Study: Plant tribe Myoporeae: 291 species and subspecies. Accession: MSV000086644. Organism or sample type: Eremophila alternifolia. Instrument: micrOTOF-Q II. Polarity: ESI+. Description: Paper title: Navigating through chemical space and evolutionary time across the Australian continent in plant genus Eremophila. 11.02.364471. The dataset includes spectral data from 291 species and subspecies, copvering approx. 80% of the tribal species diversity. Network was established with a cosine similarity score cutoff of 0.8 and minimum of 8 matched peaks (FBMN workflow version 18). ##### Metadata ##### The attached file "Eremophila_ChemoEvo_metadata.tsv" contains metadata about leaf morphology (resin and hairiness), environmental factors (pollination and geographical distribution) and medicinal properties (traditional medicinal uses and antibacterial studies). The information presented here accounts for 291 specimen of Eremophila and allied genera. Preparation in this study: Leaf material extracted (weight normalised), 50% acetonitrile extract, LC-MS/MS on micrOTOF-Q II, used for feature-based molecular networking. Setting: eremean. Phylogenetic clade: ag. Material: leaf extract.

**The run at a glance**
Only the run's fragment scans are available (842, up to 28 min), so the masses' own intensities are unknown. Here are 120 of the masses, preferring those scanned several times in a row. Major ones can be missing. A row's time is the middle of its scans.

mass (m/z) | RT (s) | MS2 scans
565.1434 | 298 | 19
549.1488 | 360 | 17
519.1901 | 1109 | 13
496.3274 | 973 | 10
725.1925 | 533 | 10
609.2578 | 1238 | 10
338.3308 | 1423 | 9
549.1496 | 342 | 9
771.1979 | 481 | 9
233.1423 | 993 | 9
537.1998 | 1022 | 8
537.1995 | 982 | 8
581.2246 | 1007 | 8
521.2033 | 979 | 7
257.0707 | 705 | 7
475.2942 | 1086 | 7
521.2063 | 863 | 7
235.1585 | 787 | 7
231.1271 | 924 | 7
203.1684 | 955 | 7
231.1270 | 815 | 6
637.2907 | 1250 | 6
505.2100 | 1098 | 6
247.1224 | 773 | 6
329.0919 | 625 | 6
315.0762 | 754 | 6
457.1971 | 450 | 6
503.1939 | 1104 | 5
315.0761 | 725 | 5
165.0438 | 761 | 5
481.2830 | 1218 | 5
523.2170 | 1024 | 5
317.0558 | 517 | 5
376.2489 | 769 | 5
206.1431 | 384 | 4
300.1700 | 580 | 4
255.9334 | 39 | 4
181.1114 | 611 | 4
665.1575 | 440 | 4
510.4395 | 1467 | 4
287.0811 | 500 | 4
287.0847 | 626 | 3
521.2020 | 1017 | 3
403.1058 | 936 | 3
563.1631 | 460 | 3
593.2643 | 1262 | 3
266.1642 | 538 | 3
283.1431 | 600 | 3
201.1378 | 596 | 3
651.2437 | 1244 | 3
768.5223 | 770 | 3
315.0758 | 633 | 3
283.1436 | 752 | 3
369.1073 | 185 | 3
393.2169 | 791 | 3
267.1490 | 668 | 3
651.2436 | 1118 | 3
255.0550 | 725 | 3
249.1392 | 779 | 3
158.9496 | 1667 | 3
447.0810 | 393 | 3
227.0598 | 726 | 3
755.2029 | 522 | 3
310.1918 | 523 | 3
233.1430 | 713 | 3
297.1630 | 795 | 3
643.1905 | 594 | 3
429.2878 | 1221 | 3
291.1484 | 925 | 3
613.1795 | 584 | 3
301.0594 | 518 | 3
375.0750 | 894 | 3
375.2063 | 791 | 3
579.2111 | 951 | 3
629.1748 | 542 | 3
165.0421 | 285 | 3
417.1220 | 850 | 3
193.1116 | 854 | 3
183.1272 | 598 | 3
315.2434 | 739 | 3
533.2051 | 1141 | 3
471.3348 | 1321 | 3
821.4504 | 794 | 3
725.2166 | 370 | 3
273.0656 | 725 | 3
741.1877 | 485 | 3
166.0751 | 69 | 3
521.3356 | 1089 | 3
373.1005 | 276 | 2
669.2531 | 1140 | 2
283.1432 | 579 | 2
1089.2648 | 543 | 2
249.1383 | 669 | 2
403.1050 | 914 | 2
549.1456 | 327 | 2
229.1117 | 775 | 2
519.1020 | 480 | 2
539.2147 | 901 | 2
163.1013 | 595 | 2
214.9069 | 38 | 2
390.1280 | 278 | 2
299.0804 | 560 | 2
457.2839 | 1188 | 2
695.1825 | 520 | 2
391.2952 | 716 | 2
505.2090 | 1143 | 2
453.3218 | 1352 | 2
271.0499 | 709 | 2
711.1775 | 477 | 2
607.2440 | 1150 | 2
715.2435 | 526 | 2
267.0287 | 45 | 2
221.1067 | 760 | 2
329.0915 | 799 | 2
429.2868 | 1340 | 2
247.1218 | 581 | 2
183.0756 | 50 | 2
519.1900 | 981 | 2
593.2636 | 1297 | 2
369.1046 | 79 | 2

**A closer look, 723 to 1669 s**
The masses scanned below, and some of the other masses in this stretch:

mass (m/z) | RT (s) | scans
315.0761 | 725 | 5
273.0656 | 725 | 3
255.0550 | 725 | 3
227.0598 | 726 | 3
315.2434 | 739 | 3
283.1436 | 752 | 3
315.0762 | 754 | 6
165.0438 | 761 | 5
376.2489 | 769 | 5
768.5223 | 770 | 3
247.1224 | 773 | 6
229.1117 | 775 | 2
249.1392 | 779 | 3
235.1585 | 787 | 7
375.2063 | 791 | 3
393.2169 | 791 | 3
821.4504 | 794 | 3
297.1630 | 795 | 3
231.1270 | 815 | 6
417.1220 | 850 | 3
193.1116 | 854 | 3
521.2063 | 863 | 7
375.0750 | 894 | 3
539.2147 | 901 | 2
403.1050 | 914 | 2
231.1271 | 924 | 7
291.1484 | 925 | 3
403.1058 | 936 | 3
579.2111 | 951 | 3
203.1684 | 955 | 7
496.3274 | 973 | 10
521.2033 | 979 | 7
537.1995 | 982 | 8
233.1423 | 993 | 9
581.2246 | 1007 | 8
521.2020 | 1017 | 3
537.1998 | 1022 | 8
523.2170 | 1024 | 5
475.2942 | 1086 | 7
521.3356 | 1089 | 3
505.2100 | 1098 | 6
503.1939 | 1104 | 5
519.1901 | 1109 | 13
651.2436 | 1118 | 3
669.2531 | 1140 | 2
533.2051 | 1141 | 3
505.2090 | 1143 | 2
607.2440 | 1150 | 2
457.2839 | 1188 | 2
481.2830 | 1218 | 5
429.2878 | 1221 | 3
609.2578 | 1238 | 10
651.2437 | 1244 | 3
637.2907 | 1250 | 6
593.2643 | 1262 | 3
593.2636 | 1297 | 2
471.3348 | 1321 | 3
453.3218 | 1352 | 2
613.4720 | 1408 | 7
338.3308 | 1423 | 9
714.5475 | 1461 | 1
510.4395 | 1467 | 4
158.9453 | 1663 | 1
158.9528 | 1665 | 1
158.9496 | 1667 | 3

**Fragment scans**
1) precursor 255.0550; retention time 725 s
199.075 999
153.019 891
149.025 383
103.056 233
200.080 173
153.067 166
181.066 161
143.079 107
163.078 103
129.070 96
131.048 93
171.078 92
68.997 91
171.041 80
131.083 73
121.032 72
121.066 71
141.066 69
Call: Reads as calcium adduct ion (CaC10H15O5+).

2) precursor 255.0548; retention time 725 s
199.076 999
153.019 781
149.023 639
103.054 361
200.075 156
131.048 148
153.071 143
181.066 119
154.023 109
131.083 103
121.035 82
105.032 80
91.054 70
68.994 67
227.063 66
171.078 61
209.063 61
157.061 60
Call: Reads as calcium adduct ion (CaC10H15O5+).

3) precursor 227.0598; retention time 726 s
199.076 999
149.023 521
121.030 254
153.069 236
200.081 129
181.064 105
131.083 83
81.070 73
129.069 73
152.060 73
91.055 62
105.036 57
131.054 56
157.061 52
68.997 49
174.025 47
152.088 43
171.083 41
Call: Reads as calcium adduct ion (CaC9H15O4+).

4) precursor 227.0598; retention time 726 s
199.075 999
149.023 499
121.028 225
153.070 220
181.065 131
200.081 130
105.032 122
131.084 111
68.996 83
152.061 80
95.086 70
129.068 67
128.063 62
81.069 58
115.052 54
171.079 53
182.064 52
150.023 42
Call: Reads as calcium adduct ion (CaC9H15O4+).

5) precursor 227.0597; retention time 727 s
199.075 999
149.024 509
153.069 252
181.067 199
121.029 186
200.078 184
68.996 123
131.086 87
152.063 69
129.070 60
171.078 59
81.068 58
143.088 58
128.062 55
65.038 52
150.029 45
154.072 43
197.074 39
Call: Reads as calcium adduct ion (CaC9H15O4+).

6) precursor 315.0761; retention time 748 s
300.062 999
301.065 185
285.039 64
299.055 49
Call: Reads as metal adduct ion.

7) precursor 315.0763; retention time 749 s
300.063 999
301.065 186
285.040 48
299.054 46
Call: Reads as metal adduct ion.

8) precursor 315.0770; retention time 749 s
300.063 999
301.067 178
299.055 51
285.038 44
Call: Reads as metal adduct ion.

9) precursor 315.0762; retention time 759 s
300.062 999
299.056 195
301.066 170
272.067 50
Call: Reads as metal adduct ion.

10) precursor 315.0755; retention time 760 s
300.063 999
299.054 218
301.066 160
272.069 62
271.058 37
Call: Reads as metal adduct ion.

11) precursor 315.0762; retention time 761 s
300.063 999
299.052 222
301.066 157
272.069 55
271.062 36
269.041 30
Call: Reads as metal adduct ion.

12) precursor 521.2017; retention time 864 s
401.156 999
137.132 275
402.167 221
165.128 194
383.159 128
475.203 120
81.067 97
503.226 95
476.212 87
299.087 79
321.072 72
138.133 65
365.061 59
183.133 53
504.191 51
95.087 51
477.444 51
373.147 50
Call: Tentative composition C26H33O11+.
Fragment ions:
137.132 C10H17+
165.128 C11H17O+
401.156 C22H25O7+ (C4H8O4 lost)

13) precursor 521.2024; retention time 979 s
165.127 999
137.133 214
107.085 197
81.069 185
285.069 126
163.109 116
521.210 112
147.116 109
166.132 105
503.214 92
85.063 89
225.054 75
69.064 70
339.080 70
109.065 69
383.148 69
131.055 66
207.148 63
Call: Tentative composition C26H33O11+.
Fragment ions:
81.069 C6H9+
85.063 C5H9O+
107.085 C8H11+
109.065 C7H9O+
137.133 C10H17+
147.116 C11H15+
165.127 C11H17O+
225.054 C14H9O3+
383.148 C22H23O6+ (C4H10O5 lost)

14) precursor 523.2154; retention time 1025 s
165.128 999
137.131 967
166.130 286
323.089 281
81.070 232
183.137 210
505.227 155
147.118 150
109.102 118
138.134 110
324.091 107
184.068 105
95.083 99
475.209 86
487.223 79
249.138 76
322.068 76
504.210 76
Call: Tentative composition C26H35O11+.
Fragment ions:
81.070 C6H9+
109.102 C8H13+
137.131 C10H17+
147.118 C11H15+
165.128 C11H17O+
183.137 C11H19O2+

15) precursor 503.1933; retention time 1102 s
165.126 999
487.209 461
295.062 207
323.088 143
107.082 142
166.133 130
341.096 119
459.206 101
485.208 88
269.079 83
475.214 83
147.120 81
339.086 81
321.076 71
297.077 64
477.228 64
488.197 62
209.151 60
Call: Tentative composition C26H31O10+. The call may need more than this one scan.
Fragment ions:
165.126 C11H17O+
209.151 C13H21O2+
269.079 C16H13O4+
297.077 C17H13O5+
323.088 C19H15O5+ (C7H16O5 lost)
339.086 C19H15O6+ (C7H16O4 lost)
459.206 C25H31O8+ (CO2 lost)

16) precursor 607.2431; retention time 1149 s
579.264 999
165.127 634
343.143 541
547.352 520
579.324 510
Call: Tentative composition C32H40NaO10+. This scan alone may not settle the call.

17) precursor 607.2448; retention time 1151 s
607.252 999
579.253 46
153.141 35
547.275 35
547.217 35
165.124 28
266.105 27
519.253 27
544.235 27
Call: Tentative composition C32H40NaO10+. This scan alone may not settle the call.

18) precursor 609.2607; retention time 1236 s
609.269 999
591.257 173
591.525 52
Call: Tentative composition C32H42NaO10+. This scan alone may not settle the call.
Fragment ions:
591.257 C32H40NaO9+ (H2O lost)
609.269 C32H42NaO10+ (precursor)

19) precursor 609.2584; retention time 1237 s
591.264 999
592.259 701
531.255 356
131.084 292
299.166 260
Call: Tentative composition C32H42NaO10+. This scan alone may not settle the call.

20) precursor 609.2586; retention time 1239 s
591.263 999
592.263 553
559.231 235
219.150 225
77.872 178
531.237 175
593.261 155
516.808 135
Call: Tentative composition C32H42NaO10+. This scan alone may not settle the call.
Fragment ions:
591.263 C32H40NaO9+ (H2O lost)

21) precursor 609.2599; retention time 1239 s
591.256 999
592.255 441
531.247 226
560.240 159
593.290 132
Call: Tentative composition C32H42NaO10+. This scan alone may not settle the call.
Fragment ions:
591.256 C32H40NaO9+ (H2O lost)

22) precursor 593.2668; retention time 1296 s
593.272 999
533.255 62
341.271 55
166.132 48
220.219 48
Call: Tentative composition C32H42NaO9+. This scan alone may not settle the call.
Fragment ions:
341.271 C20H37O4+
593.272 C32H42NaO9+ (precursor)

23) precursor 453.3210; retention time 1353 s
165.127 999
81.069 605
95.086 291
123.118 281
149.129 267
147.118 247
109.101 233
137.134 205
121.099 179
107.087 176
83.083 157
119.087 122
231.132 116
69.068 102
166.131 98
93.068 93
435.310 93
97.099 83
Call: Tentative composition C26H45O6+.
Fragment ions:
69.068 C5H9+
81.069 C6H9+
95.086 C7H11+
107.087 C8H11+
109.101 C8H13+
119.087 C9H11+
123.118 C9H15+
137.134 C10H17+
147.118 C11H15+
165.127 C11H17O+
435.310 C26H43O5+ (H2O lost)

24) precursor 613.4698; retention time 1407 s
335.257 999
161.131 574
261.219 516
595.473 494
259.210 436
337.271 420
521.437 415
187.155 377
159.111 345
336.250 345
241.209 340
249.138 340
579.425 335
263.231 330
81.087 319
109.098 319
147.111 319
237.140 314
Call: Tentative composition C35H65O8+. This scan alone may not settle the call.

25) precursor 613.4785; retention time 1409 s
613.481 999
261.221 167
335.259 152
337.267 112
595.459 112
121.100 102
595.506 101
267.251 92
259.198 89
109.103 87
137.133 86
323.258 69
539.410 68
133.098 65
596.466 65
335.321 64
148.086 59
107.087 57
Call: Tentative composition C39H65O5+. This scan alone may not settle the call.

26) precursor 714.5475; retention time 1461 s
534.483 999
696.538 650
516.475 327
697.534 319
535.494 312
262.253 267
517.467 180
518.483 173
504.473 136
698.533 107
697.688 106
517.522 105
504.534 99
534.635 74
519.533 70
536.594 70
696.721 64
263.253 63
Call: A weak lead: HexCer 34:2;O3, C40H75NO9, [M+H]+.
Fragment ions:
262.253 C18H32N+
504.473 C33H62NO2+
516.475 C34H62NO2+ (C6H14O7 lost)
534.483 C34H64NO3+ (C6H12O6 lost)
696.538 C40H74NO8+ (H2O lost)

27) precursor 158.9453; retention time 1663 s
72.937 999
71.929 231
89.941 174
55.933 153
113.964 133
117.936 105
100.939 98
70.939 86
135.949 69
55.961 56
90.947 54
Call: Reads as inorganic or metal-containing ion.

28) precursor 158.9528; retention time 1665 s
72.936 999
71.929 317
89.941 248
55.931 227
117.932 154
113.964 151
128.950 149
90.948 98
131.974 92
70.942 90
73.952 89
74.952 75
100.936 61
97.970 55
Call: Reads as inorganic or metal-containing ion.

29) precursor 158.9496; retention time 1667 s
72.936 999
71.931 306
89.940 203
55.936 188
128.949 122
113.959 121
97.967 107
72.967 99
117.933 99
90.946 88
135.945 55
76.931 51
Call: Reads as inorganic or metal-containing ion.

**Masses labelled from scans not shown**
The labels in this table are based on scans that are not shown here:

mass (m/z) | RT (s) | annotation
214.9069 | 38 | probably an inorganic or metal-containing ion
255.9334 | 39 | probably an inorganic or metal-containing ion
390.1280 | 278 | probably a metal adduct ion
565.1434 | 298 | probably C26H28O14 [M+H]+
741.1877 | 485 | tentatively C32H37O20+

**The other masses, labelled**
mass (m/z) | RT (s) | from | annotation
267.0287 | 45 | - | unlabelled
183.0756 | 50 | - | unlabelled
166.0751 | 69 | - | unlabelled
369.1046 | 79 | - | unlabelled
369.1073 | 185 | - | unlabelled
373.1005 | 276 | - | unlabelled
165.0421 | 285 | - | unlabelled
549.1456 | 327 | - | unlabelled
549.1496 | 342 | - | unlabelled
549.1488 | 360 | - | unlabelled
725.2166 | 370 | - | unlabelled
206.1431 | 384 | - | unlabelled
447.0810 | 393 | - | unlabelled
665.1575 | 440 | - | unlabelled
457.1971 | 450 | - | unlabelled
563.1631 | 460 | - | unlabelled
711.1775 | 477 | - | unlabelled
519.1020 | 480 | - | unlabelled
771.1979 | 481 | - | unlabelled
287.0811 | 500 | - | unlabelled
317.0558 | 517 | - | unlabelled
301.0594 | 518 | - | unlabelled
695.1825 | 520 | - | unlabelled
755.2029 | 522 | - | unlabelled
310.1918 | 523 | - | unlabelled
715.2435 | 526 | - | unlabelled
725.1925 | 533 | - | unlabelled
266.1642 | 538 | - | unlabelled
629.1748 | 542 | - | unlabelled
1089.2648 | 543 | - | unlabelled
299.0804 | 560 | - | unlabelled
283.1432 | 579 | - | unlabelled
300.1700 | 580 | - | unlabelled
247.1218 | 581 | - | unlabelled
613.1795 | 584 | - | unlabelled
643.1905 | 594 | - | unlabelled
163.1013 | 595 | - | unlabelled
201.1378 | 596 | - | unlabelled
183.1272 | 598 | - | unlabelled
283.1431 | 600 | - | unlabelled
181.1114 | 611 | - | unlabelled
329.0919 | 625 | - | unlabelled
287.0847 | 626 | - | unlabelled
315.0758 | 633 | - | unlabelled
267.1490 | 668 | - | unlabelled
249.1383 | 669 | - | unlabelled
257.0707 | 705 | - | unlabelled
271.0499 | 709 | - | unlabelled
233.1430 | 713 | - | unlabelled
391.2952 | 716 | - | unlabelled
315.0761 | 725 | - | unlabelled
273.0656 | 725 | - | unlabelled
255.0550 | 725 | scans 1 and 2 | probably a calcium adduct ion
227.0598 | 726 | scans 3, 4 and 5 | probably a calcium adduct ion
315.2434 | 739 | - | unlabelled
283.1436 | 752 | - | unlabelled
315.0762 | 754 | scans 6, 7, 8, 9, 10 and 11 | probably a metal adduct ion
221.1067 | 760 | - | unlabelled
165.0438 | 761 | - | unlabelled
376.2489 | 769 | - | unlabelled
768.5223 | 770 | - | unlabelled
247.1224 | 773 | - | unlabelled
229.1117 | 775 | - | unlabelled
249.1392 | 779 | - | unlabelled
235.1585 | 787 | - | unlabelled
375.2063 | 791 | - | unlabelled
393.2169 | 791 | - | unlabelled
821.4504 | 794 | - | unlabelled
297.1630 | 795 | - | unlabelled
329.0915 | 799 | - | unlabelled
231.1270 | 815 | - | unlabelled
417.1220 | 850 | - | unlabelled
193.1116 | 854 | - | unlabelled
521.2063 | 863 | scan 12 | tentatively C26H33O11+
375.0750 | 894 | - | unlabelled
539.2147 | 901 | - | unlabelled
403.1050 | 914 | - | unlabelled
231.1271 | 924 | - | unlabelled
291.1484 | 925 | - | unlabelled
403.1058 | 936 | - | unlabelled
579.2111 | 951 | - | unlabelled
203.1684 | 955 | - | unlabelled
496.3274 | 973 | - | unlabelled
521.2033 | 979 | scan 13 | tentatively C26H33O11+
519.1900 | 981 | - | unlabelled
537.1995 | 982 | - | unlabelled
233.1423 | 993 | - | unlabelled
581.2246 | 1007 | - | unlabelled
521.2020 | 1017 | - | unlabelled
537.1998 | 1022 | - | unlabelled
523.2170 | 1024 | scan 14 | tentatively C26H35O11+
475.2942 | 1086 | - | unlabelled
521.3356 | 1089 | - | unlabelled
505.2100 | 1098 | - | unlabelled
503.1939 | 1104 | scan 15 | tentatively C26H31O10+
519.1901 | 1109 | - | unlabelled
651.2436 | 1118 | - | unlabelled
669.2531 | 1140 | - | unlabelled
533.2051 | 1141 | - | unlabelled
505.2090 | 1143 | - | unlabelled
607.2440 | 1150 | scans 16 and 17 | tentatively C32H40NaO10+
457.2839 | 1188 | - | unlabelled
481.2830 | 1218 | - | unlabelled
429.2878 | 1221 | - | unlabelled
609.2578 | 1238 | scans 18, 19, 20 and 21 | tentatively C32H42NaO10+
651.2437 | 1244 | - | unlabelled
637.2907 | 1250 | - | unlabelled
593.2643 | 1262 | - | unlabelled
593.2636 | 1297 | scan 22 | tentatively C32H42NaO9+
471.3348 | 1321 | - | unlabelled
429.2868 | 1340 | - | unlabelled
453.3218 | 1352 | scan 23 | tentatively C26H45O6+
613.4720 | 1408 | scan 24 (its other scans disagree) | tentatively C35H65O8+
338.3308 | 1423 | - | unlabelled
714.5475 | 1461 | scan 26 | tentatively HexCer 34:2;O3, C40H75NO9 [M+H]+
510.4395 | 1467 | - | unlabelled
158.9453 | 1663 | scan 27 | probably an inorganic or metal-containing ion
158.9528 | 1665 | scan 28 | probably an inorganic or metal-containing ion
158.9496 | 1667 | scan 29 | probably an inorganic or metal-containing ion